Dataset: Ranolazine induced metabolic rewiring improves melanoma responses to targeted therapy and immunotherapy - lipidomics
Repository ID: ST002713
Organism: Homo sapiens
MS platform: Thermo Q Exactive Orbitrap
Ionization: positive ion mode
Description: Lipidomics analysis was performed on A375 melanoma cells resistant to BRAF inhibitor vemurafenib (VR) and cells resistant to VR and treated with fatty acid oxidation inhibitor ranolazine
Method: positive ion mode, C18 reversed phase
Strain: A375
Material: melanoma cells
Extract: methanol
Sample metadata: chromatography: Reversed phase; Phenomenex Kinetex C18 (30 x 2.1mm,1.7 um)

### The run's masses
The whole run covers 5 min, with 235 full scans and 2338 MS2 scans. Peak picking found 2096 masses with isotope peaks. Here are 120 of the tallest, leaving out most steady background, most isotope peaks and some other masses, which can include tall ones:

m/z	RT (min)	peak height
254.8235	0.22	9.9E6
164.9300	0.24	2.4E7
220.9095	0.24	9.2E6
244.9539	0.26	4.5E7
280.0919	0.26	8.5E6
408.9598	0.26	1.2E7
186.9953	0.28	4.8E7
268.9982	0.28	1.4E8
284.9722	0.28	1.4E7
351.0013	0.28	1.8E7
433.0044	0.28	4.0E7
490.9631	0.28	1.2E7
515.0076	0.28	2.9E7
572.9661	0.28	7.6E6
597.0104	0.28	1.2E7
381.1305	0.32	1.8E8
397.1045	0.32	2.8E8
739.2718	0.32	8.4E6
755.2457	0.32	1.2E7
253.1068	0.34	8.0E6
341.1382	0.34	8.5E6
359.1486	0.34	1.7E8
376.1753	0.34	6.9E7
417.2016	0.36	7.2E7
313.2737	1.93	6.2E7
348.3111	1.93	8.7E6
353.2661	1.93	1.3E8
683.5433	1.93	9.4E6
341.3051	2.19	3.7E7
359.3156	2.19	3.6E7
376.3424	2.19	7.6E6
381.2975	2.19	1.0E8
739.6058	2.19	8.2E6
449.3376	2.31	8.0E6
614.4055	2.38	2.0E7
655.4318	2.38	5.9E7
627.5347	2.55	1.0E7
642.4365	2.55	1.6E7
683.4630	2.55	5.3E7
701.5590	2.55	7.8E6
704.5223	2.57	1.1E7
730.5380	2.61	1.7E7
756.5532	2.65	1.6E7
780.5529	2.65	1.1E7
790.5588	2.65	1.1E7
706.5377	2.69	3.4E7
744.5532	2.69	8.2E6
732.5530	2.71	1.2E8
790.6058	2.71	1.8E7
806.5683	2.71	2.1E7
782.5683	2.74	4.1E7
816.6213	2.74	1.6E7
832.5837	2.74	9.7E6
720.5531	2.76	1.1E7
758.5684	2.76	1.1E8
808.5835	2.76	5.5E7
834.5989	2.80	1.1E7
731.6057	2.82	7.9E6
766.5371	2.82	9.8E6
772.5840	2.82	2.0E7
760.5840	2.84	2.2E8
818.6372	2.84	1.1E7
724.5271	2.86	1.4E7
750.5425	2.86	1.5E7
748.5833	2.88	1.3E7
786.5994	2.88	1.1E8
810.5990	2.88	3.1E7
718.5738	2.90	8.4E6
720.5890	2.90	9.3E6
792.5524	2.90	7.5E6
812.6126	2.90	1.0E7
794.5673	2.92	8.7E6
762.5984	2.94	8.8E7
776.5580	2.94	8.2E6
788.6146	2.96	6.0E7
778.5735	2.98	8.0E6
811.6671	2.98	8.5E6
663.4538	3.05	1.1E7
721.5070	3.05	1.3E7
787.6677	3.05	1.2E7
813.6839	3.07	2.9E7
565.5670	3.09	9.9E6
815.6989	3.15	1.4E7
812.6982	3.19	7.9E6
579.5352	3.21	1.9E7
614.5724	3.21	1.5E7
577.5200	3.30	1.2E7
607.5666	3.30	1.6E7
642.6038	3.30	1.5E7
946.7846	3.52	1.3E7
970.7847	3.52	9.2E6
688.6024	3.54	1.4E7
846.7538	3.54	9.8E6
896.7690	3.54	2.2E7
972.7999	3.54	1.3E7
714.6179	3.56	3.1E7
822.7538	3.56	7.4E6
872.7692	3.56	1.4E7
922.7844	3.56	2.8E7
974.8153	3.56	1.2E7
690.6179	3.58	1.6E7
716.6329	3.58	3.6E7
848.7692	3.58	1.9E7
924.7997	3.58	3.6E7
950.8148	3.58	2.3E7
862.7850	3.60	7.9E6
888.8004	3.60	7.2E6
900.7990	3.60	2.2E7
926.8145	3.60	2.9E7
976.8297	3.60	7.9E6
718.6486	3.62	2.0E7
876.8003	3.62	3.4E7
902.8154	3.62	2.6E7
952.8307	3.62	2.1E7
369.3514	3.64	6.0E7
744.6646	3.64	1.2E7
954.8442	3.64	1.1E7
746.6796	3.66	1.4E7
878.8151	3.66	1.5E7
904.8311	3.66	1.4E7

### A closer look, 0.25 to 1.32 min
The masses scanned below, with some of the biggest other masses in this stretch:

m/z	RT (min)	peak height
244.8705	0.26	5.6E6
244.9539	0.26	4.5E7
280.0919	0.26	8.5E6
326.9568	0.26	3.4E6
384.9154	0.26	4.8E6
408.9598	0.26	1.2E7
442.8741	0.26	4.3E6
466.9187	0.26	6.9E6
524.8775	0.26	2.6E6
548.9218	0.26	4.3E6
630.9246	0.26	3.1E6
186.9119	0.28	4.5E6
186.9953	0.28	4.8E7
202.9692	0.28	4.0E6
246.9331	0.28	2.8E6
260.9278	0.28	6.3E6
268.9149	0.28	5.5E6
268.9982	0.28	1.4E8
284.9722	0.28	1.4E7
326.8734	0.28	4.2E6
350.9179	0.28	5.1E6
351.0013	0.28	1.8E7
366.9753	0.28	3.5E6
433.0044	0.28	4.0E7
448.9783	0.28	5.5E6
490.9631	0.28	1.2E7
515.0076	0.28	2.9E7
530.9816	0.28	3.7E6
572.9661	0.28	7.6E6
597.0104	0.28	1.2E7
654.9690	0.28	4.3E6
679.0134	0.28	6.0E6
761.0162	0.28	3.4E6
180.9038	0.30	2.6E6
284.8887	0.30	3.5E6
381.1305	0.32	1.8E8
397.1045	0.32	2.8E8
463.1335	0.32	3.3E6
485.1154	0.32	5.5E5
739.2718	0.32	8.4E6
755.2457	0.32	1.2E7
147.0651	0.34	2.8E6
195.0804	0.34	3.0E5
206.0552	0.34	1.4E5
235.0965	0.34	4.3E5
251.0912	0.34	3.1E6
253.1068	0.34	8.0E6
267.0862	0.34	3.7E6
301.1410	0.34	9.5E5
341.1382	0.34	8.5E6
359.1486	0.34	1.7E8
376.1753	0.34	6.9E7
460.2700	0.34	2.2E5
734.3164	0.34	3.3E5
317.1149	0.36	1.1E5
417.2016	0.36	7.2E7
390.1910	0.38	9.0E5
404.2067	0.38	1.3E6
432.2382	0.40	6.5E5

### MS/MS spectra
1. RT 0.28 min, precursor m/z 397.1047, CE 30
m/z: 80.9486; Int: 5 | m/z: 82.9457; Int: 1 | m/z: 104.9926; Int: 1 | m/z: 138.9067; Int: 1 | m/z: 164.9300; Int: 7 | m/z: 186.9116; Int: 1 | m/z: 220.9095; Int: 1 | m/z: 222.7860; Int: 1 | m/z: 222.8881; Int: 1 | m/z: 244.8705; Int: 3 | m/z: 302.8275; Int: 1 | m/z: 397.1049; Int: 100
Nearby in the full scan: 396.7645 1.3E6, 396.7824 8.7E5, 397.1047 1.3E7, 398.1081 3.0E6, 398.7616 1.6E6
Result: Tentative composition C20H22KO6+. Another ion of the same compound would help confirm this.

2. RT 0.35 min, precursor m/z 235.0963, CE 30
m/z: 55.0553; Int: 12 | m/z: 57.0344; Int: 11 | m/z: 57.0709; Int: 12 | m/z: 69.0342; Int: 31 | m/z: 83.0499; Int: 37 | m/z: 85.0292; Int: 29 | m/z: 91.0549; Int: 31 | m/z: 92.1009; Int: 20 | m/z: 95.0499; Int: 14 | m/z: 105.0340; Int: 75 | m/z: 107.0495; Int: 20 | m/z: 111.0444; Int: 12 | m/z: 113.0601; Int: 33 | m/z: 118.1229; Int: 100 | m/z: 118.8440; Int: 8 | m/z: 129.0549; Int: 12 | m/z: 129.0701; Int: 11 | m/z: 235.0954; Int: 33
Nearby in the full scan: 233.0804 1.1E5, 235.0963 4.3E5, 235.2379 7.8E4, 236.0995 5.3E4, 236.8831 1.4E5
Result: Composition C13H15O4+; not identified further. Estimated probability 0.92.
Peaks: 55.0553: C4H7+ (loss of C9H8O4); 57.0344: C3H5O+ (loss of C10H10O3); 57.0709: C4H9+ (loss of C9H6O4); 69.0342: C4H5O+ (loss of C9H10O3); 83.0499: C5H7O+ (loss of C8H8O3); 85.0292: C4H5O2+ (loss of C9H10O2); 91.0549: C7H7+ (loss of C6H8O4); 95.0499: C6H7O+ (loss of C7H8O3); 105.0340: C7H5O+ (loss of C6H10O3); 107.0495: C7H7O+ (loss of C6H8O3); 111.0444: C6H7O2+ (loss of C7H8O2); 113.0601: C6H9O2+ (loss of C7H6O2); 129.0549: C6H9O3+ (loss of C7H6O); 129.0701: C10H9+ (loss of C3H6O4); 235.0954: C13H15O4+ precursor
Possible structures (probability): 10-phenyl-3,6,9,11-tetraoxatricyclo[5.4.0.02,4]undecane, c1ccc(C2OCC3OCC4OC4C3O2)cc1 as [M+H]+ 12%; 2-phenyl-4,4a,8,8a-tetrahydropyrano[3,2-d][1,3]dioxin-8-ol, OC1C=COC2COC(c3ccccc3)OC12 as [M+H]+ 7%; OC1COC=CC2OC(c3ccccc3)OC12 as [M+H]+ 6%; 2-phenyl-4,4a,8,8a-tetrahydropyrano[3,2-d][1,3]dioxin-7-one, O=C1COC2COC(c3ccccc3)OC2C1 as [M+H]+ 4%; OC1CC(O)C2OC(c3ccccc3)OCC2O1 as [M+H-H2O]+ (in silico) 4%; something else 67%

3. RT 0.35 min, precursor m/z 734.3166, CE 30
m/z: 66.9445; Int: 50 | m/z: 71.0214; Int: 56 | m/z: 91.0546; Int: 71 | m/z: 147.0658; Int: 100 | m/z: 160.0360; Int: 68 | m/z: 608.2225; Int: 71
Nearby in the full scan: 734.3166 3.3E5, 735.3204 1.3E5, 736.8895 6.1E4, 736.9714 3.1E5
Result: Composition C40H48NO12+; not identified further. Another ion of the same compound would help confirm this.

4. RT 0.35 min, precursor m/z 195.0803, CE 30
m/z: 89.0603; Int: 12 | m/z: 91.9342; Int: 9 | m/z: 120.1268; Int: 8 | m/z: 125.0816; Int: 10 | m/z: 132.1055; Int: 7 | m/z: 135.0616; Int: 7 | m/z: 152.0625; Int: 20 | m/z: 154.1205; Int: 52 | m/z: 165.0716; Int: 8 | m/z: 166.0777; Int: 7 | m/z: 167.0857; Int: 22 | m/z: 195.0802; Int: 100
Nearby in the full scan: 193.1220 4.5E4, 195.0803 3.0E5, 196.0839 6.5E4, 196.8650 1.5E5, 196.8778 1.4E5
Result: Likely formula C14H10O ([M+H]+, ion C14H11O+).

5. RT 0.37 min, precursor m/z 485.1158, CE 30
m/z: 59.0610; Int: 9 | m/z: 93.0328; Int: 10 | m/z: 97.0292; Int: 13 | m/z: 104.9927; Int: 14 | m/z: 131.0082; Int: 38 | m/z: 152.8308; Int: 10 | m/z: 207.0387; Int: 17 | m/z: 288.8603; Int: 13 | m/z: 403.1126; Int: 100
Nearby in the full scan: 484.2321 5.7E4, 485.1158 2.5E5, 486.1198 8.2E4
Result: Low-mass fragments fit 97.0292 C5H5O2+, 59.0610 C2H7N2+.

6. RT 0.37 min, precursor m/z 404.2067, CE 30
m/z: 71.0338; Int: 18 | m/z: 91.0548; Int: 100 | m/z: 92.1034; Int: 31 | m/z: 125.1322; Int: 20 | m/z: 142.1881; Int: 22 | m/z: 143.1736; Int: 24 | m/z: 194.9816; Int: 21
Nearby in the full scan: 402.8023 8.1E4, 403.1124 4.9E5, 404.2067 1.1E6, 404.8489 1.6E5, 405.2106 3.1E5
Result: Tentative composition C22H30NO6+. A better scan would help confirm this. Estimated probability 0.72.
Peaks: 91.0548: C7H7+; 125.1322: C9H17+

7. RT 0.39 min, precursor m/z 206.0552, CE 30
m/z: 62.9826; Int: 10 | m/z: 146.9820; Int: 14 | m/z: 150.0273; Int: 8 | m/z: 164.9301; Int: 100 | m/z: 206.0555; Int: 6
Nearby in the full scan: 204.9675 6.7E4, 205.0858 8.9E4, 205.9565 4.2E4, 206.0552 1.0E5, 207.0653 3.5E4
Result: Tentative composition C5H14NNaO4P+. Some main peaks are unassigned, so the spectrum may be mixed.

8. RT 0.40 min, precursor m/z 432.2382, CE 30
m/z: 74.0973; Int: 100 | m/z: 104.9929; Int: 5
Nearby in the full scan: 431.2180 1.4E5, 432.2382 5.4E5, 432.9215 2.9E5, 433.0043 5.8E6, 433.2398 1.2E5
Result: Low-mass fragments fit 74.0973 C4H12N+. Ranked ion formulas (unconfirmed): C24H34NO6+ 0.78.

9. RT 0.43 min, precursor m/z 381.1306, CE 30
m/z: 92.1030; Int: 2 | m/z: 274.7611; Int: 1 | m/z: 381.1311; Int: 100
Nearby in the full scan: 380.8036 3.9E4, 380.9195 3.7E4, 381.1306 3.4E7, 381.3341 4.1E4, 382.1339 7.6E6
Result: Appears at about the same time as scan 1, and the two masses fit one molecule, C20H22O6, as [M+K]+ there and [M+Na]+ here. The ion is then C20H22NaO6+.

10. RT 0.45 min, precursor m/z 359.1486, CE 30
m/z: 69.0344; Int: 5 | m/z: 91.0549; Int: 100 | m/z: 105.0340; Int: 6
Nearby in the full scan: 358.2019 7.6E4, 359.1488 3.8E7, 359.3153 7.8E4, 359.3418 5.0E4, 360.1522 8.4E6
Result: Appears at about the same time as scan 1, and together they fit one molecule, C20H22O6, as [M+K]+ there and [M+H]+ here. That would make the ion C20H23O6+.
Peaks: 69.0344: C4H5O+; 91.0549: C7H7+; 105.0340: C7H5O+

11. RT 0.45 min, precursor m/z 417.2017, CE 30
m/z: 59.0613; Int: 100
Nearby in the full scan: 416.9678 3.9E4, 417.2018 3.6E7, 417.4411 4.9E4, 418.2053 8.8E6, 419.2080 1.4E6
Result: Tentative composition C22H29N2O6+. Another ion of the same compound would help confirm this. Estimated probability 0.68.
Peaks: 59.0613: C2H7N2+

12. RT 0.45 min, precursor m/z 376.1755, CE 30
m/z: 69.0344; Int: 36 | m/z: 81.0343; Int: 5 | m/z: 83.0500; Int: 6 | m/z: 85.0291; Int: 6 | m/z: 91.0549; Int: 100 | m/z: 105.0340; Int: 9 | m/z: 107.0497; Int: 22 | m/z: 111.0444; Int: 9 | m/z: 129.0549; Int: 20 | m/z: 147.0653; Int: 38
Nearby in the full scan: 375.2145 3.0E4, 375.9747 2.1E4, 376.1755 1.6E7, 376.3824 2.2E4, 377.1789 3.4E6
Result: Appears at about the same time as scan 10, and together they fit one molecule, C20H22O6, as [M+H]+ there and [M+NH4]+ here. That would make the ion C20H26NO6+.
Peaks: 69.0344: C4H5O+; 81.0343: C5H5O+; 83.0500: C5H7O+; 85.0291: C4H5O2+; 91.0549: C7H7+; 105.0340: C7H5O+; 107.0497: C7H7O+; 111.0444: C6H7O2+; 129.0549: C6H9O3+; 147.0653: C6H11O4+
Possible structures for C20H22O6 [M+NH4]+ (probability): OCC(O)C1OC(c2ccccc2)OC2COC(c3ccccc3)OC21 15%; OCC1OC(c2ccccc2)OC2C(CO)OC(c3ccccc3)OC12 9%; OCC1OC(c2ccccc2)OCC(O)C2OC(c3ccccc3)OC12 6%; OC1COC(c2ccccc2)OCC2OC(c3ccccc3)OC2C1O 5%; OC1COC(c2ccccc2)OC(C2COC(c3ccccc3)O2)C1O 5%; something else 60%

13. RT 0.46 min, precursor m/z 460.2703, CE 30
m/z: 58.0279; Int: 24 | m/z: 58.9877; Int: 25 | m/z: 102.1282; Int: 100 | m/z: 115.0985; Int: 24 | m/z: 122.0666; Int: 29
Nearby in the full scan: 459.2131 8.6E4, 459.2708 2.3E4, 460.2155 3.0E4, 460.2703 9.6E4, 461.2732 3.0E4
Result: Low-mass fragments fit 115.0985 C4H11N4+, 102.1282 C6H16N+.

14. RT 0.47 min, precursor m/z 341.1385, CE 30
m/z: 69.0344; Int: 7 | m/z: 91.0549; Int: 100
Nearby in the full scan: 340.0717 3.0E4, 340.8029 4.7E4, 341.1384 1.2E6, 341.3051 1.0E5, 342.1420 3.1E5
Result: Composition C20H21O5+; not identified further. Estimated probability 1.00.
Peaks: 69.0344: C4H5O+; 91.0549: C7H7+

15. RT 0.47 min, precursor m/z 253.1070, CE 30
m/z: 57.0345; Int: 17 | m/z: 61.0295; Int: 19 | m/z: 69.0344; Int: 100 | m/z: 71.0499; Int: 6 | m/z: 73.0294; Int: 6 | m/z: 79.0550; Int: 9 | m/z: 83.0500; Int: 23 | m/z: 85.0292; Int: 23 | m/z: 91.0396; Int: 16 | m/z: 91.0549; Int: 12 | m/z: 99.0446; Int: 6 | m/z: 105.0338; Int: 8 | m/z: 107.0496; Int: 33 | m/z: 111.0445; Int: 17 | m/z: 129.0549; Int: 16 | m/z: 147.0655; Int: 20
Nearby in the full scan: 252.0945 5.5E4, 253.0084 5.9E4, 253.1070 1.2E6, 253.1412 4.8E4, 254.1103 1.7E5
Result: Level 3: related to the [M+H-H2O]+ ion of 4,6-O-Benzylidene-D-glucopyranose, OC1OC2COC(c3ccccc3)OC2C(O)C1O, with +H2 (+2.0157 Da). 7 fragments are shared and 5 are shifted. That gives C13H17O5+. The formula is firmer than the structure.
Peaks: 57.0345: C3H5O+ (loss of C10H12O4); 69.0344: C4H5O+ (loss of C9H12O4); 71.0499: C4H7O+ (loss of C9H10O4); 79.0550: C6H7+ (loss of C7H10O5); 83.0500: C5H7O+ (loss of C8H10O4); 85.0292: C4H5O2+ (loss of C9H12O3); 99.0446: C5H7O2+ (loss of C8H10O3); 105.0338: C7H5O+ (loss of C6H12O4); 107.0496: C7H7O+ (loss of C6H10O4); 111.0445: C6H7O2+ (loss of C7H10O3); 129.0549: C6H9O3+ (loss of C7H8O2)

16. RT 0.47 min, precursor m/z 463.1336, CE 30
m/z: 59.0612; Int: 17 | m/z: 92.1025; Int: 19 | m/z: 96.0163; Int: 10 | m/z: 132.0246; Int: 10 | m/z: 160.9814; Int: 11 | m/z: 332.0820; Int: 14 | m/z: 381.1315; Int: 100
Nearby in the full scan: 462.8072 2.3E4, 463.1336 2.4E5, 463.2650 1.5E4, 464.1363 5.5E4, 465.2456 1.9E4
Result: Low-mass fragments fit 59.0612 C2H7N2+. Ranked ion formulas (unconfirmed): C23H20FN6O2S+ 0.20.

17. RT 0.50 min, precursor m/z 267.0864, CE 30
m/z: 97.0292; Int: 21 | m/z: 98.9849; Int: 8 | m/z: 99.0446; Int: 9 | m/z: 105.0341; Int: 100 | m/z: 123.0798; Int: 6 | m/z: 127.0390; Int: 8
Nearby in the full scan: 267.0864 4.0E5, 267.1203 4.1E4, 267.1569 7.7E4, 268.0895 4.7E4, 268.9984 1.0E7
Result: Composition C13H15O6+; not identified further. Estimated probability 0.95.
Peaks: 97.0292: C5H5O2+ (loss of C8H10O4); 99.0446: C5H7O2+ (loss of C8H8O4); 105.0341: C7H5O+ (loss of C6H10O5); 127.0390: C6H7O3+ (loss of C7H8O3)

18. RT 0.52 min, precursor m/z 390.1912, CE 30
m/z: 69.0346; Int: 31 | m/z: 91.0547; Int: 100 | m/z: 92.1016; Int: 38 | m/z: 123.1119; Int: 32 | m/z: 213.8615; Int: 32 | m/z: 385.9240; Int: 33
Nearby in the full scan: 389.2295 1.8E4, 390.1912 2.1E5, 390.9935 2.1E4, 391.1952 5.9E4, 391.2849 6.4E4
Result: Tentative composition C21H28NO6+. Some main peaks are unassigned, so the spectrum may be mixed.

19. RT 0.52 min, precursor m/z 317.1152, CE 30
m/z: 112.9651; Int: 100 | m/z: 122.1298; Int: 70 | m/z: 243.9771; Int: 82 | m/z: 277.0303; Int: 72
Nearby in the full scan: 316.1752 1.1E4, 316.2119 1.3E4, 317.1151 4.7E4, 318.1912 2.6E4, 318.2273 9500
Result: Composition C16H22KO4+; not identified further. Another ion of the same compound would help confirm this. Some main peaks are unassigned, so the spectrum may be mixed.

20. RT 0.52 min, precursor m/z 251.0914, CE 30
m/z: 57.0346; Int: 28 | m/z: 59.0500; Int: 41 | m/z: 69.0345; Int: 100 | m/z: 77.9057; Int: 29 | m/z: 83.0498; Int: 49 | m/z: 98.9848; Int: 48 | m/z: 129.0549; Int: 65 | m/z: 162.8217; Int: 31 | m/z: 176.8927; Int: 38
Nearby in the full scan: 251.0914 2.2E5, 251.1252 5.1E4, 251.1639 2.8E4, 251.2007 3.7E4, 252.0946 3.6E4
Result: Tentative composition C13H15O5+. Estimated probability 0.74.
Peaks: 57.0346: C3H5O+ (loss of C10H10O4); 59.0500: C3H7O+ (loss of C10H8O4); 69.0345: C4H5O+ (loss of C9H10O4); 83.0498: C5H7O+ (loss of C8H8O4); 129.0549: C6H9O3+ (loss of C7H6O2)

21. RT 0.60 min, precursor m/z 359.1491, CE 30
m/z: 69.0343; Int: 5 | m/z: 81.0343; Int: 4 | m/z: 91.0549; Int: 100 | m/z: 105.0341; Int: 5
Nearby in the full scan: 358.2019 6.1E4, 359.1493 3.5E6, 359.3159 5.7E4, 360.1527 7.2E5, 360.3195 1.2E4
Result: This mass peaks at the same time as that of scan 1, and the two masses fit one molecule, C20H22O6, as [M+K]+ there and [M+H]+ here. The ion is then C20H23O6+.
Peaks: 69.0343: C4H5O+; 81.0343: C5H5O+; 91.0549: C7H7+; 105.0341: C7H5O+

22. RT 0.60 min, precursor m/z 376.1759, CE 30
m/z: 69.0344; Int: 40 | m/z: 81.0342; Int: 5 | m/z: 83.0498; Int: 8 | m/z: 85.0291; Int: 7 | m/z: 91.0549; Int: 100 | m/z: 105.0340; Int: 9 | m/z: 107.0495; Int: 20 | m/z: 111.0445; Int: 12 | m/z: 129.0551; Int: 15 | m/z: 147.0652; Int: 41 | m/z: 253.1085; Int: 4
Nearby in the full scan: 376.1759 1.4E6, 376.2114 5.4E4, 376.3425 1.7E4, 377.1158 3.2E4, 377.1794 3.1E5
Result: Elutes with scan 10, and the two masses fit one molecule, C20H22O6, as [M+H]+ there and [M+NH4]+ here. The ion is then C20H26NO6+.
Peaks: 69.0344: C4H5O+; 81.0342: C5H5O+; 83.0498: C5H7O+; 85.0291: C4H5O2+; 91.0549: C7H7+; 105.0340: C7H5O+; 107.0495: C7H7O+; 111.0445: C6H7O2+; 129.0551: C6H9O3+; 147.0652: C6H11O4+; 253.1085: C13H17O5+ (loss of C7H9NO)
Possible structures for C20H22O6 [M+NH4]+ (probability): OCC(O)C1OC(c2ccccc2)OC2COC(c3ccccc3)OC21 15%; OCC1OC(c2ccccc2)OC2C(CO)OC(c3ccccc3)OC12 9%; OCC1OC(c2ccccc2)OCC(O)C2OC(c3ccccc3)OC12 6%; OC1COC(c2ccccc2)OCC2OC(c3ccccc3)OC2C1O 5%; OC1COC(c2ccccc2)OC(C2COC(c3ccccc3)O2)C1O 5%; something else 60%

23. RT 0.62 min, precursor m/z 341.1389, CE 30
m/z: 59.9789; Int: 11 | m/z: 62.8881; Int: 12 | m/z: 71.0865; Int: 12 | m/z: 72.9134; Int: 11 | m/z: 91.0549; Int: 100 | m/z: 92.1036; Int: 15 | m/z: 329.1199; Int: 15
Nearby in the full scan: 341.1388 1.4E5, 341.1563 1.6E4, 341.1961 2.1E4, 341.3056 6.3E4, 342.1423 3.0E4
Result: Tentative composition C20H21O5+. Estimated probability 0.74.
Peaks: 71.0865: C5H11+; 91.0549: C7H7+

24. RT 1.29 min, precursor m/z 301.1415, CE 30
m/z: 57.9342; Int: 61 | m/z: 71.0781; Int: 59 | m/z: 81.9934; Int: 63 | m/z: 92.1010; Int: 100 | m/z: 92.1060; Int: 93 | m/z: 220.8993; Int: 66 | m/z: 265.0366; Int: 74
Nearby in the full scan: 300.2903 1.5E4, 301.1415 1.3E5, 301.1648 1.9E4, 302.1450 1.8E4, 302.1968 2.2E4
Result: Composition C16H22NaO4+; not identified further. Another ion of the same compound would help confirm this. Some main peaks are unassigned, so the spectrum may be mixed.

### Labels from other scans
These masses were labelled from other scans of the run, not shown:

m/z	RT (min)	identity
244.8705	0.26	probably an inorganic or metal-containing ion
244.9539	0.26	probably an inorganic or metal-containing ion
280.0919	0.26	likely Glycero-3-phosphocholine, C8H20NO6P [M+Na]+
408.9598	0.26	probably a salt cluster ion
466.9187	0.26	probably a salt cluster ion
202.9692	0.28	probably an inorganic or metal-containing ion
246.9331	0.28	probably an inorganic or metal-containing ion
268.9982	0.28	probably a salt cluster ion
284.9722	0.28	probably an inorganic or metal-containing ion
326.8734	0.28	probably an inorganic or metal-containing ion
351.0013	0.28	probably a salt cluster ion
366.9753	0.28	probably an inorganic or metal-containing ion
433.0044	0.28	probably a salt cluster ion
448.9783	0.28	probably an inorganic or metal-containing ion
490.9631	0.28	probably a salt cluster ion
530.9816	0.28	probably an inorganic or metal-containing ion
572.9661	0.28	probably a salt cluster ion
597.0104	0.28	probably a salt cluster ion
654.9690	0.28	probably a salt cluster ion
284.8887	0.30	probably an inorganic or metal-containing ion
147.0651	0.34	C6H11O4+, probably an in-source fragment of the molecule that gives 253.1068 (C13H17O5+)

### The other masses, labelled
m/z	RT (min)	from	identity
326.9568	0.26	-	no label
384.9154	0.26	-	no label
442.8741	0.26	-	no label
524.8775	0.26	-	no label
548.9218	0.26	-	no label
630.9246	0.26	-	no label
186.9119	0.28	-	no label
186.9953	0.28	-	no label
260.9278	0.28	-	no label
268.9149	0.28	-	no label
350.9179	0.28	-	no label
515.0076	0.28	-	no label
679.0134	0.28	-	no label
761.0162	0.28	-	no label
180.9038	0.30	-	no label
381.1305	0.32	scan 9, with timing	probably [M+Na]+ of the molecule that gives 359.1486 (C20H22O6)
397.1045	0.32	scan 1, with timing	probably [M+K]+ of the molecule that gives 359.1486 (C20H22O6)
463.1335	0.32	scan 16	no label
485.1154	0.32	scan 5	no label
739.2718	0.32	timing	probably [2M+Na]+ of the molecule that gives 359.1486 (C20H22O6)
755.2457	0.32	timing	probably [2M+K]+ of the molecule that gives 359.1486 (C20H22O6)
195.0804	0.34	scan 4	probably C14H10O [M+H]+
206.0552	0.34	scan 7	tentatively C5H14NNaO4P+ (the spectrum may be mixed)
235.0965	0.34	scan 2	C13H15O4+
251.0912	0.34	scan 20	tentatively C13H15O5+
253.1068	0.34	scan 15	C13H17O5+
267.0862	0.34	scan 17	C13H15O6+
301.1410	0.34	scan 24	probably C16H22NaO4+ (the spectrum may be mixed)
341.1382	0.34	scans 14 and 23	C20H21O5+
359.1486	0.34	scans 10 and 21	probably C20H22O6 [M+H]+
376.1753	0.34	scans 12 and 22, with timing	probably [M+NH4]+ of the molecule that gives 359.1486 (C20H22O6)
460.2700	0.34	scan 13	no label
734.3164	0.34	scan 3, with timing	probably [2M+NH4]+ of the molecule that gives 359.1486 (C20H22O6)
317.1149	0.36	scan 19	probably C16H22KO4+ (the spectrum may be mixed)
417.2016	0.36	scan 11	tentatively C22H29N2O6+
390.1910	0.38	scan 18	tentatively C21H28NO6+ (the spectrum may be mixed)
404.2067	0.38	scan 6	tentatively C22H30NO6+
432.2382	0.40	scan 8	no label

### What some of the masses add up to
- At 0.34 min, 7 masses probably come from one molecule, C20H22O6: 359.1486 [M+H]+, 381.1305 [M+Na]+, 376.1753 [M+NH4]+, 397.1045 [M+K]+, 739.2718 [2M+Na]+, 734.3164 [2M+NH4]+ and 755.2457 [2M+K]+.